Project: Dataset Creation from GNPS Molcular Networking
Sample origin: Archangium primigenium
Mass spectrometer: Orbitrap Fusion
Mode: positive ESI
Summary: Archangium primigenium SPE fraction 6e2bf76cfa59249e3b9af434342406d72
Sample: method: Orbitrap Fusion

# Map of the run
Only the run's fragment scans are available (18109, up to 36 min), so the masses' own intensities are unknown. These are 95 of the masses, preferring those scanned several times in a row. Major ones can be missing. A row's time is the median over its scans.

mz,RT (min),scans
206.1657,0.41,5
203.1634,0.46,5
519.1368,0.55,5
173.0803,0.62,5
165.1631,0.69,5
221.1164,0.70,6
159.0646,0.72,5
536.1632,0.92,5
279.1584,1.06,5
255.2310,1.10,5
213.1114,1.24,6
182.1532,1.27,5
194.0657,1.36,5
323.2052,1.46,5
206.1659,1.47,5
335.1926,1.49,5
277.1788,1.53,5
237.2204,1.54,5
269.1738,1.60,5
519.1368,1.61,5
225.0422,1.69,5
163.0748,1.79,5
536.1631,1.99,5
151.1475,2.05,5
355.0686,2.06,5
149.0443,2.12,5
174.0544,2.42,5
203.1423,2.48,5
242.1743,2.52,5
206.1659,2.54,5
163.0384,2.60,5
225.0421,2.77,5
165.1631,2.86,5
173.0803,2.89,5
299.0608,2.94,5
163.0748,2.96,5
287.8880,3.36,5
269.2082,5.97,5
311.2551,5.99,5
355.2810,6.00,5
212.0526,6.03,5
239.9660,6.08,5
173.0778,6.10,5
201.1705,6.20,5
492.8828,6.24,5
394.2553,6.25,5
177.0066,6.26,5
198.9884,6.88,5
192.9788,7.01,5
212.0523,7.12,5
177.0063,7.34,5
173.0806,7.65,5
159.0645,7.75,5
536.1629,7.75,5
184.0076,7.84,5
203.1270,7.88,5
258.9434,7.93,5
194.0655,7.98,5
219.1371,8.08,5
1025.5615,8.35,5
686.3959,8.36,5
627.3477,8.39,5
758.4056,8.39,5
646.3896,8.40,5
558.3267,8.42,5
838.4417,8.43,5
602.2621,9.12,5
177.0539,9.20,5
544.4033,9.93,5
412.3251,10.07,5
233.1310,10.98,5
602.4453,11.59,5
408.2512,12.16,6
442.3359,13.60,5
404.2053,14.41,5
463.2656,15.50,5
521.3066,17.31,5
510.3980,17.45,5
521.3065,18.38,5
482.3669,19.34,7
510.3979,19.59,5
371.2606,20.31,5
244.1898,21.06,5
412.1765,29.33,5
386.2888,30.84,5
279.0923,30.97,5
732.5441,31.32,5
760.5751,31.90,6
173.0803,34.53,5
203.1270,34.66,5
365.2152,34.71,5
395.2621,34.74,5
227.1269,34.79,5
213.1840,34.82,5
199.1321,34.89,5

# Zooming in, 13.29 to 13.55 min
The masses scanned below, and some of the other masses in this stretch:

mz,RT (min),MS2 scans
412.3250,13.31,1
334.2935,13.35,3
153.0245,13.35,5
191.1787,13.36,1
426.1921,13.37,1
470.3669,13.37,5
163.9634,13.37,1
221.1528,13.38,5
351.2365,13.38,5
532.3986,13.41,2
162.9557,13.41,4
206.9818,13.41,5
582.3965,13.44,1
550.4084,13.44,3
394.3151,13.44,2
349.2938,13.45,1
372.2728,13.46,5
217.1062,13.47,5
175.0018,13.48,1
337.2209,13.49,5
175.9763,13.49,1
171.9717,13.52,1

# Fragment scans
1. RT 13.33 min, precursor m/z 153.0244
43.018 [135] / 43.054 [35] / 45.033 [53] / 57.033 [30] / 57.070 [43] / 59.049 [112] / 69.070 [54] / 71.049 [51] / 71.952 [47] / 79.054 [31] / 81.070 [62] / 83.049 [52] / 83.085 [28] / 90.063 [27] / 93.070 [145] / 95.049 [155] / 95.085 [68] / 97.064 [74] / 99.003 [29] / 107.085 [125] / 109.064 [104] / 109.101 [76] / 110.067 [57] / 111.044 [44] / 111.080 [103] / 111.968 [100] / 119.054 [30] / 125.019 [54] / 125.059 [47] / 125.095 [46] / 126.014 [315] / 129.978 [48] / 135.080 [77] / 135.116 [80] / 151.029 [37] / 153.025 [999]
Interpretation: Mass differences fit HCN to 126.014. Fragments with one fitting formula: 79.054 C6H7+.

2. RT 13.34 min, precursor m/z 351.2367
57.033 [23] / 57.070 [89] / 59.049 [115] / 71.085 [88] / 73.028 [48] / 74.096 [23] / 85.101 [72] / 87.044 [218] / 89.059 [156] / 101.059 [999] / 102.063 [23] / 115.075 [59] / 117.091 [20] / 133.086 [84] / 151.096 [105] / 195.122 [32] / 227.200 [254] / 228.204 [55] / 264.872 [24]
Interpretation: Likely formula C17H34O7 ([M+H]+, ion C17H35O7+).
Peaks: 57.070 C4H9+; 59.049 C3H7O+; 71.085 C5H11+; 73.028 C3H5O2+; 85.101 C6H13+; 87.044 C4H7O2+; 89.059 C4H9O2+; 101.059 C5H9O2+; 115.075 C6H11O2+; 151.096 C6H15O4+; 227.200 C14H27O2+ (loss of C3H8O5)

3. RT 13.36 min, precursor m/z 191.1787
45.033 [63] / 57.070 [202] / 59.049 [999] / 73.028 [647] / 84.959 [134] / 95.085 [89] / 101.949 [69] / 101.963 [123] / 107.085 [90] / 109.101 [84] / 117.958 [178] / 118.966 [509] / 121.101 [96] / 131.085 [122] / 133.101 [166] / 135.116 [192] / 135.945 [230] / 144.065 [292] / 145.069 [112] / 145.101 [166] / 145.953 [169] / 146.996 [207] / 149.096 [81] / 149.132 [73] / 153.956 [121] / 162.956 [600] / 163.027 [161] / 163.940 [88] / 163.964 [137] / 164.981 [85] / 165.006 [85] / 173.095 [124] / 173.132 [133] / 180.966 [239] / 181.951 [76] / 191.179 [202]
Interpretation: Best ion formula, uncertain: C14H23+. This spectrum alone may not be enough to confirm it. Some main peaks are unassigned, so the spectrum may be mixed.

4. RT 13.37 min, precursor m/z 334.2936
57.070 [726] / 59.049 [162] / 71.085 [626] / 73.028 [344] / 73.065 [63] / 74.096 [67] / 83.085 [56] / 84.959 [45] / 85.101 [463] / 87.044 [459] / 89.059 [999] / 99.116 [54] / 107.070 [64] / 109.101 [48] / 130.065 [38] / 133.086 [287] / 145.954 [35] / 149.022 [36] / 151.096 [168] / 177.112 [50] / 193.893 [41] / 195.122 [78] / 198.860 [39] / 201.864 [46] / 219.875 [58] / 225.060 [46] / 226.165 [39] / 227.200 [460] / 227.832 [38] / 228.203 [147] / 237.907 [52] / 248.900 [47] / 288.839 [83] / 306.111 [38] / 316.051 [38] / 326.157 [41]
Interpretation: Best ion formula, uncertain: C18H40NO4+.
Ranked candidates for C18H36O4 [M+NH4]+: 25% 2-[2-(2-dodec-1-enoxyethoxy)ethoxy]ethanol, CCCCCCCCCCC=COCCOCCOCCO; 75% something else
Peaks: 57.070 C4H9+; 59.049 C3H7O+; 71.085 C5H11+; 73.028 C3H5O2+; 73.065 C4H9O+; 83.085 C6H11+; 85.101 C6H13+; 87.044 C4H7O2+; 99.116 C7H15+; 107.070 C4H11O3+; 109.101 C8H13+; 151.096 C6H15O4+ (loss of C12H25N)

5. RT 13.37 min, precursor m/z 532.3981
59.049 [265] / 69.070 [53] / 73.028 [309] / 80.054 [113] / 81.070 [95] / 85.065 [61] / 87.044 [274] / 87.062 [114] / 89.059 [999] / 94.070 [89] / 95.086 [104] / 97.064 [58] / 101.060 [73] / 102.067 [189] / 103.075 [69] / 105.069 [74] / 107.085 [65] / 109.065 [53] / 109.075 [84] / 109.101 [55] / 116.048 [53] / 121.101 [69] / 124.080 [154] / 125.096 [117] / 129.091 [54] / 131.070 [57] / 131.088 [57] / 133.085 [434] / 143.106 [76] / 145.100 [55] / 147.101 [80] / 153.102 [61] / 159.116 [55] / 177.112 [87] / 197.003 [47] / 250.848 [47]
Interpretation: Fragments with one fitting formula: 159.116 C12H15+, 153.102 C8H13N2O+, 147.101 C7H15O3+, 145.100 C11H13+, 143.106 C8H15O2+, 131.070 C6H11O3+, 129.091 C7H13O2+, 125.096 C8H13O+, 121.101 C9H13+, 109.101 C8H13+, 109.065 C7H9O+, 107.085 C8H11+, 105.069 C8H9+, 103.075 C5H11O2+, 101.060 C5H9O2+, 97.064 C6H9O+, 95.086 C7H11+, 89.059 C4H9O2+, 87.044 C4H7O2+, 85.065 C5H9O+, 81.070 C6H9+, 73.028 C3H5O2+, 69.070 C5H9+, 59.049 C3H7O+.

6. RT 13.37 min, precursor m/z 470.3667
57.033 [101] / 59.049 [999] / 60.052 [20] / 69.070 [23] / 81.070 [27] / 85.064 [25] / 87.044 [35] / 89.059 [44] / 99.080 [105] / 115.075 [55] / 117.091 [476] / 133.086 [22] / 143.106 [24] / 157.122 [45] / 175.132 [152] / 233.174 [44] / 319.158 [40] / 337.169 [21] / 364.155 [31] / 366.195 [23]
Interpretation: Likely formula C23H48O8 ([M+NH4]+, ion C23H52NO8+). Likely class: Organooxygen compounds.
Ranked candidates for C23H48O8 [M+NH4]+: 19% CCOCC(C)OCC(C)OCC(C)OCC(C)OCC(C)OCC(C)OCC(C)O; 18% CCOC(C)COC(C)COC(C)COC(C)COC(C)COC(C)COC(C)CO; 63% something else
Peaks: 57.033 C3H5O+; 59.049 C3H7O+; 89.059 C4H9O2+; 99.080 C6H11O+; 115.075 C6H11O2+; 117.091 C6H13O2+; 157.122 C9H17O2+; 175.132 C9H19O3+; 233.174 C12H25O4+

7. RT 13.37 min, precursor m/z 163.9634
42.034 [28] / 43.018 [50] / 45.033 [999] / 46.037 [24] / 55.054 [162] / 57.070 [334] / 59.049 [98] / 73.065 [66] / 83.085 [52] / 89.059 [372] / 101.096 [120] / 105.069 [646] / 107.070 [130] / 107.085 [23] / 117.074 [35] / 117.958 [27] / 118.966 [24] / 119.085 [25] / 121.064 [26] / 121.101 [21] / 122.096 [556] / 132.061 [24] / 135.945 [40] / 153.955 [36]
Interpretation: No annotation.

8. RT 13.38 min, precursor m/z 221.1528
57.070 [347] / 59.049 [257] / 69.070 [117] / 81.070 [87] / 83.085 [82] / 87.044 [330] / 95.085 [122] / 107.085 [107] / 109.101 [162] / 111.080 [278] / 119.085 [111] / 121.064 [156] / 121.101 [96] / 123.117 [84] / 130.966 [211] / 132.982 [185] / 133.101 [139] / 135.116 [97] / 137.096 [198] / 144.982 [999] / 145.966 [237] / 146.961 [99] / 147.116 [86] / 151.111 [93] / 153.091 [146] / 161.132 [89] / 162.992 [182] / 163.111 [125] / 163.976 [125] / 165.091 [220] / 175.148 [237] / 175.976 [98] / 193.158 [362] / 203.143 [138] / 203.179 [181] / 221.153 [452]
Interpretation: Likely formula C14H20O2 ([M+H]+, ion C14H21O2+).
Peaks: 57.070 C4H9+ (loss of C10H12O2); 59.049 C3H7O+ (loss of C11H14O); 69.070 C5H9+ (loss of C9H12O2); 81.070 C6H9+ (loss of C8H12O2); 83.085 C6H11+ (loss of C8H10O2); 87.044 C4H7O2+ (loss of C10H14); 95.085 C7H11+ (loss of C7H10O2); 107.085 C8H11+ (loss of C6H10O2); 109.101 C8H13+ (loss of C6H8O2); 111.080 C7H11O+ (loss of C7H10O); 119.085 C9H11+ (loss of C5H10O2); 121.064 C8H9O+ (loss of C6H12O); 121.101 C9H13+ (loss of C5H8O2); 123.117 C9H15+ (loss of C5H6O2); 135.116 C10H15+ (loss of C4H6O2); 137.096 C9H13O+ (loss of C5H8O); 147.116 C11H15+ (loss of C3H6O2); 151.111 C10H15O+ (loss of C4H6O); 153.091 C9H13O2+ (loss of C5H8); 161.132 C12H17+ (loss of C2H4O2); 163.111 C11H15O+ (loss of C3H6O); 165.091 C10H13O2+ (loss of C4H8); 175.148 C13H19+ (loss of CH2O2); 193.158 C13H21O+ (loss of CO); 203.143 C14H19O+ (loss of H2O); 221.153 C14H21O2+ (precursor)

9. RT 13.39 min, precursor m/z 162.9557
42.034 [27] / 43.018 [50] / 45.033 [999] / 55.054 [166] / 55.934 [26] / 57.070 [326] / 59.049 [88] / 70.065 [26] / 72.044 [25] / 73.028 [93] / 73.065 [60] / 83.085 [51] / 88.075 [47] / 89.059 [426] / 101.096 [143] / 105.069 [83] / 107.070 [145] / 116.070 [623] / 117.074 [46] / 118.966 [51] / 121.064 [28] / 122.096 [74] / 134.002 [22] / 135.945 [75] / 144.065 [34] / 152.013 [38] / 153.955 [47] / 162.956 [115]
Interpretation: No annotation.

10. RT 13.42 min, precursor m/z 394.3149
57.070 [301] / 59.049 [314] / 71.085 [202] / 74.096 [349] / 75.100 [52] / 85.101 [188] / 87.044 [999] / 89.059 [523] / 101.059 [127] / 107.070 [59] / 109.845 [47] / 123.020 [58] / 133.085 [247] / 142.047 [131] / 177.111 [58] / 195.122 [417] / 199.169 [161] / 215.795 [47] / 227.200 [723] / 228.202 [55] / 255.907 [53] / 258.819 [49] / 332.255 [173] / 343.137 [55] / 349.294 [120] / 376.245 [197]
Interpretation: Best ion formula, uncertain: C20H44NO6+.
Peaks: 57.070 C4H9+; 59.049 C3H7O+; 71.085 C5H11+; 85.101 C6H13+; 87.044 C4H7O2+; 89.059 C4H9O2+; 101.059 C5H9O2+; 107.070 C4H11O3+; 177.111 C8H17O4+; 195.122 C8H19O5+ (loss of C12H25NO); 199.169 C12H23O2+; 349.294 C19H41O5+ (loss of CH3NO)

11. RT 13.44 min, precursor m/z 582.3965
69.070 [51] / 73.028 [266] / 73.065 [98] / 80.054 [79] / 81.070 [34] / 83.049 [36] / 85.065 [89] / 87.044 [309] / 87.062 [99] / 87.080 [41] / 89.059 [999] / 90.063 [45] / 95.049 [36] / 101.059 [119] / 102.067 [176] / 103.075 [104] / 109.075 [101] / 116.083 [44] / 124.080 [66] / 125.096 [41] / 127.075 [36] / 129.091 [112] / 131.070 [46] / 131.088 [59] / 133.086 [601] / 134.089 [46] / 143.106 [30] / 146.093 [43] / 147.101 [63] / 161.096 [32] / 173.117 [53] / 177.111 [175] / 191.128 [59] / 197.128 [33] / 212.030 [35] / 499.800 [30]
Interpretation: Fragments with one fitting formula: 173.117 C9H17O3+, 147.101 C7H15O3+, 129.091 C7H13O2+, 103.075 C5H11O2+, 101.059 C5H9O2+, 89.059 C4H9O2+, 87.044 C4H7O2+, 85.065 C5H9O+, 73.065 C4H9O+, 73.028 C3H5O2+, 69.070 C5H9+. Ranked ion formulas (unconfirmed): C32H56NO8+ 0.19.

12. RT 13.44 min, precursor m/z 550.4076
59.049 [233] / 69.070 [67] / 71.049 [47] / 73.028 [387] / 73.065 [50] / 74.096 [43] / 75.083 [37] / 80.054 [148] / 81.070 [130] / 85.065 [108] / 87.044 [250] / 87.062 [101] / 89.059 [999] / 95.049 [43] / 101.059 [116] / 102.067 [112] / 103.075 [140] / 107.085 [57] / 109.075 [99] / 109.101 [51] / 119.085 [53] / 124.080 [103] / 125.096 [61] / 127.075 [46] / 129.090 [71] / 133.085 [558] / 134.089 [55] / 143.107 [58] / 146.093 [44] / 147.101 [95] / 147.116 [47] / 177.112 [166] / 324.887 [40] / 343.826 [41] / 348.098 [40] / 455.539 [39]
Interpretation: Fragments with one fitting formula: 147.101 C7H15O3+, 143.107 C8H15O2+, 129.090 C7H13O2+, 125.096 C8H13O+, 119.085 C9H11+, 109.101 C8H13+, 107.085 C8H11+, 103.075 C5H11O2+, 101.059 C5H9O2+, 89.059 C4H9O2+, 87.044 C4H7O2+, 85.065 C5H9O+, 81.070 C6H9+, 73.065 C4H9O+, 73.028 C3H5O2+, 69.070 C5H9+, 59.049 C3H7O+.

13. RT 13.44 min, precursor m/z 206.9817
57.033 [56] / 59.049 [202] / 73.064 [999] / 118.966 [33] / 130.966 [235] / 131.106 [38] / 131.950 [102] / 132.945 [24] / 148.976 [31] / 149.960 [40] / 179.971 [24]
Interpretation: Mass differences fit C2H5NO2 to 131.950.

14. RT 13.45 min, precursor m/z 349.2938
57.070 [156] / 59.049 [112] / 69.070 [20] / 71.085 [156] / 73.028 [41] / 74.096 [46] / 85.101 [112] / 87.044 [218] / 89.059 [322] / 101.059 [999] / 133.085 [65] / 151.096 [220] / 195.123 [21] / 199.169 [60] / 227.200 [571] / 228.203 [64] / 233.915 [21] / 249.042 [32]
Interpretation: Tentatively 2-[2-[2-(2-undecoxyethoxy)ethoxy]ethoxy]ethanol, CCCCCCCCCCCOCCOCCOCCOCCO or a related isomer (C19H40O5, [M+H]+). Likely class: Organooxygen compounds.
Ranked candidates for C19H40O5 [M+H]+: 40% 2-[2-[2-(2-undecoxyethoxy)ethoxy]ethoxy]ethanol, CCCCCCCCCCCOCCOCCOCCOCCO; 4% 2-[2-[2-[2-(3-methyldecoxy)ethoxy]ethoxy]ethoxy]ethanol, CCCCCCCC(C)CCOCCOCCOCCOCCO; 4% 2-[2-[2-[2-(2-methyldecoxy)ethoxy]ethoxy]ethoxy]ethanol, CCCCCCCCC(C)COCCOCCOCCOCCO; 52% something else
Peaks: 57.070 C4H9+; 59.049 C3H7O+; 71.085 C5H11+; 73.028 C3H5O2+; 85.101 C6H13+; 87.044 C4H7O2+; 101.059 C5H9O2+; 151.096 C6H15O4+ (loss of C13H26O)

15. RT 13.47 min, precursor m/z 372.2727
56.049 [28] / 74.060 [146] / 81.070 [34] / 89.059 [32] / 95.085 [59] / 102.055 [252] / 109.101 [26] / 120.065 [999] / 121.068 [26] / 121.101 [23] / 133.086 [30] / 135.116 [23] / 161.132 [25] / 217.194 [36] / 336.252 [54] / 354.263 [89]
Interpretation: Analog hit: 3-hydroxytetradecanoyl threonine | CCCCCCCCCCCC(O)CC(=O)NC(C(=O)O)C(C)O | [M+H]+ | delta +26.0157 | +C2H2. Likely C20H37NO5, observed as [M+H]+. Likely change: C2H2 more (two carbons and a double bond).
Peaks: 56.049 C3H6N+; 74.060 C3H8NO+; 81.070 C6H9+; 95.085 C7H11+; 102.055 C4H8NO2+; 109.101 C8H13+; 120.065 C4H10NO3+; 121.101 C9H13+; 135.116 C10H15+; 161.132 C12H17+; 336.252 C20H34NO3+ (loss of 2 H2O); 354.263 C20H36NO4+ (loss of H2O)

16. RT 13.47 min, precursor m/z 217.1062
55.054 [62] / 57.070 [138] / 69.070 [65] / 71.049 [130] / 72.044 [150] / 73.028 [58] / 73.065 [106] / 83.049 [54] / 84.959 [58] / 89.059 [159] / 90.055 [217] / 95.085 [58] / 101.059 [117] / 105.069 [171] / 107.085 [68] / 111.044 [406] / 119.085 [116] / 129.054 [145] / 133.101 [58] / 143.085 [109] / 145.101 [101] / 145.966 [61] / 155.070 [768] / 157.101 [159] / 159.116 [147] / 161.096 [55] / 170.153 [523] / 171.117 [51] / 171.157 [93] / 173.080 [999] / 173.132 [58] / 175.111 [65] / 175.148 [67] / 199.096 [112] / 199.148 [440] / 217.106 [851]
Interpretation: Tentatively Lactone G (AA-DEG), O=C1CCCCC(=O)OCCOCCO1 or a related isomer (C10H16O5, [M+H]+).
Ranked candidates for C10H16O5 [M+H]+: 25% Lactone G (AA-DEG), O=C1CCCCC(=O)OCCOCCO1; 75% something else
Peaks: 55.054 C4H7+ (loss of C6H10O5); 57.070 C4H9+ (loss of C6H8O5); 69.070 C5H9+ (loss of C5H8O5); 71.049 C4H7O+ (loss of C6H10O4); 73.028 C3H5O2+ (loss of C7H12O3); 73.065 C4H9O+ (loss of C6H8O4); 83.049 C5H7O+ (loss of C5H10O4); 89.059 C4H9O2+ (loss of C6H8O3); 95.085 C7H11+ (loss of C3H6O5); 101.059 C5H9O2+ (loss of C5H8O3); 105.069 C8H9+; 107.085 C8H11+ (loss of C2H6O5); 111.044 C6H7O2+ (loss of C4H10O3); 119.085 C9H11+; 129.054 C6H9O3+ (loss of C4H8O2); 155.070 C8H11O3+ (loss of C2H6O2); 173.080 C8H13O4+ (loss of C2H4O); 199.096 C10H15O4+ (loss of H2O); 217.106 C10H17O5+ (precursor)

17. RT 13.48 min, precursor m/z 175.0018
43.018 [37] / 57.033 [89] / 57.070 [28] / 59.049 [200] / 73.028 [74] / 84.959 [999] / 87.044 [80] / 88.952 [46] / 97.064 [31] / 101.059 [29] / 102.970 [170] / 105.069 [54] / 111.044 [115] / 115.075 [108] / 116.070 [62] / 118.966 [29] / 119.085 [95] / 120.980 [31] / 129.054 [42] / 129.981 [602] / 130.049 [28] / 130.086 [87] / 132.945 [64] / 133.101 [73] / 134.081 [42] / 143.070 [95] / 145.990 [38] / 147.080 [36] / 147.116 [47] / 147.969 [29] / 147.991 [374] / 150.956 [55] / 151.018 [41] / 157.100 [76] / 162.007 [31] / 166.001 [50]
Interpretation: Reads as calcium adduct ion (CaC3H7N2O4+).

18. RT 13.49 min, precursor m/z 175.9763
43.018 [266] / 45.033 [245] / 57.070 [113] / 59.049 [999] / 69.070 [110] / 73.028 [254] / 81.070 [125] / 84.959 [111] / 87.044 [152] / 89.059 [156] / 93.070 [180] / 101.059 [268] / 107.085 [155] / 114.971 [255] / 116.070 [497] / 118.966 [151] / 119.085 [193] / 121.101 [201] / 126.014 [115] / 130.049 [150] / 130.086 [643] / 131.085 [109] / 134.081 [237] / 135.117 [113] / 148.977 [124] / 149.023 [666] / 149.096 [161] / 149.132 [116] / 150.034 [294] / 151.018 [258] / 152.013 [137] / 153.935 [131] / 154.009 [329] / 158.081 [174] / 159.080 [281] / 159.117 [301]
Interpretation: Not annotated.

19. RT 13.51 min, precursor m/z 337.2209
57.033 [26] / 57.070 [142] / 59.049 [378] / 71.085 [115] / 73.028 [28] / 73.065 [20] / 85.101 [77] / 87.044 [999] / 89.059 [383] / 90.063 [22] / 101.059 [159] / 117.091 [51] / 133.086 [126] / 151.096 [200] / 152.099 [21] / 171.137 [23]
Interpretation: Likely formula C16H32O7 ([M+H]+, ion C16H33O7+).
Peaks: 57.070 C4H9+; 59.049 C3H7O+; 71.085 C5H11+; 85.101 C6H13+; 87.044 C4H7O2+; 89.059 C4H9O2+; 101.059 C5H9O2+; 117.091 C6H13O2+; 151.096 C6H15O4+ (loss of C10H18O3)

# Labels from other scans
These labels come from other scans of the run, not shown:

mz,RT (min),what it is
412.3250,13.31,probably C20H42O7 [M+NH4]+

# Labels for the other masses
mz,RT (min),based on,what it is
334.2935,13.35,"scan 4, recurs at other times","tentatively C18H40NO4+ (perhaps background, or a peak's tail)"
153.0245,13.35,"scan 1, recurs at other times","no label (perhaps background, or a peak's tail)"
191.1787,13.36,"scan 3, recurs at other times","tentatively C14H23+ (the spectrum may be mixed) (perhaps background, or a peak's tail)"
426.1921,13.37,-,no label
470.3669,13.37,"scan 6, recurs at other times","probably C23H48O8 [M+NH4]+ (perhaps background, or a peak's tail)"
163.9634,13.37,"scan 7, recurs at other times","no label (perhaps background, or a peak's tail)"
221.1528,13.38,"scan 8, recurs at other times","probably C14H20O2 [M+H]+ (perhaps background, or a peak's tail)"
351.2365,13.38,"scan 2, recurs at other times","probably C17H34O7 [M+H]+ (perhaps background, or a peak's tail)"
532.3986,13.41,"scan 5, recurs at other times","no label (perhaps background, or a peak's tail)"
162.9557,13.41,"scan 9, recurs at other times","no label (perhaps background, or a peak's tail)"
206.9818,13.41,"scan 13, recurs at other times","no label (perhaps background, or a peak's tail)"
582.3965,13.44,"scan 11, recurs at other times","no label (perhaps background, or a peak's tail)"
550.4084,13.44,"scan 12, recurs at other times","no label (perhaps background, or a peak's tail)"
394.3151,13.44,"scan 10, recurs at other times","tentatively C20H44NO6+ (perhaps background, or a peak's tail)"
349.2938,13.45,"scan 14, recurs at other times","tentatively 2-[2-[2-(2-undecoxyethoxy)ethoxy]ethoxy]ethanol or an isomer, C19H40O5 [M+H]+, usually a lab contaminant (perhaps background, or a peak's tail)"
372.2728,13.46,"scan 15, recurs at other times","probably C20H37NO5 [M+H]+ (perhaps background, or a peak's tail)"
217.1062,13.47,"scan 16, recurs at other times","tentatively Lactone G (AA-DEG) or an isomer, C10H16O5 [M+H]+, usually a lab contaminant (perhaps background, or a peak's tail)"
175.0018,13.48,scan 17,probably a calcium adduct ion
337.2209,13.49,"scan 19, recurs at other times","probably C16H32O7 [M+H]+ (perhaps background, or a peak's tail)"
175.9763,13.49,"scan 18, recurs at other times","no label (perhaps background, or a peak's tail)"
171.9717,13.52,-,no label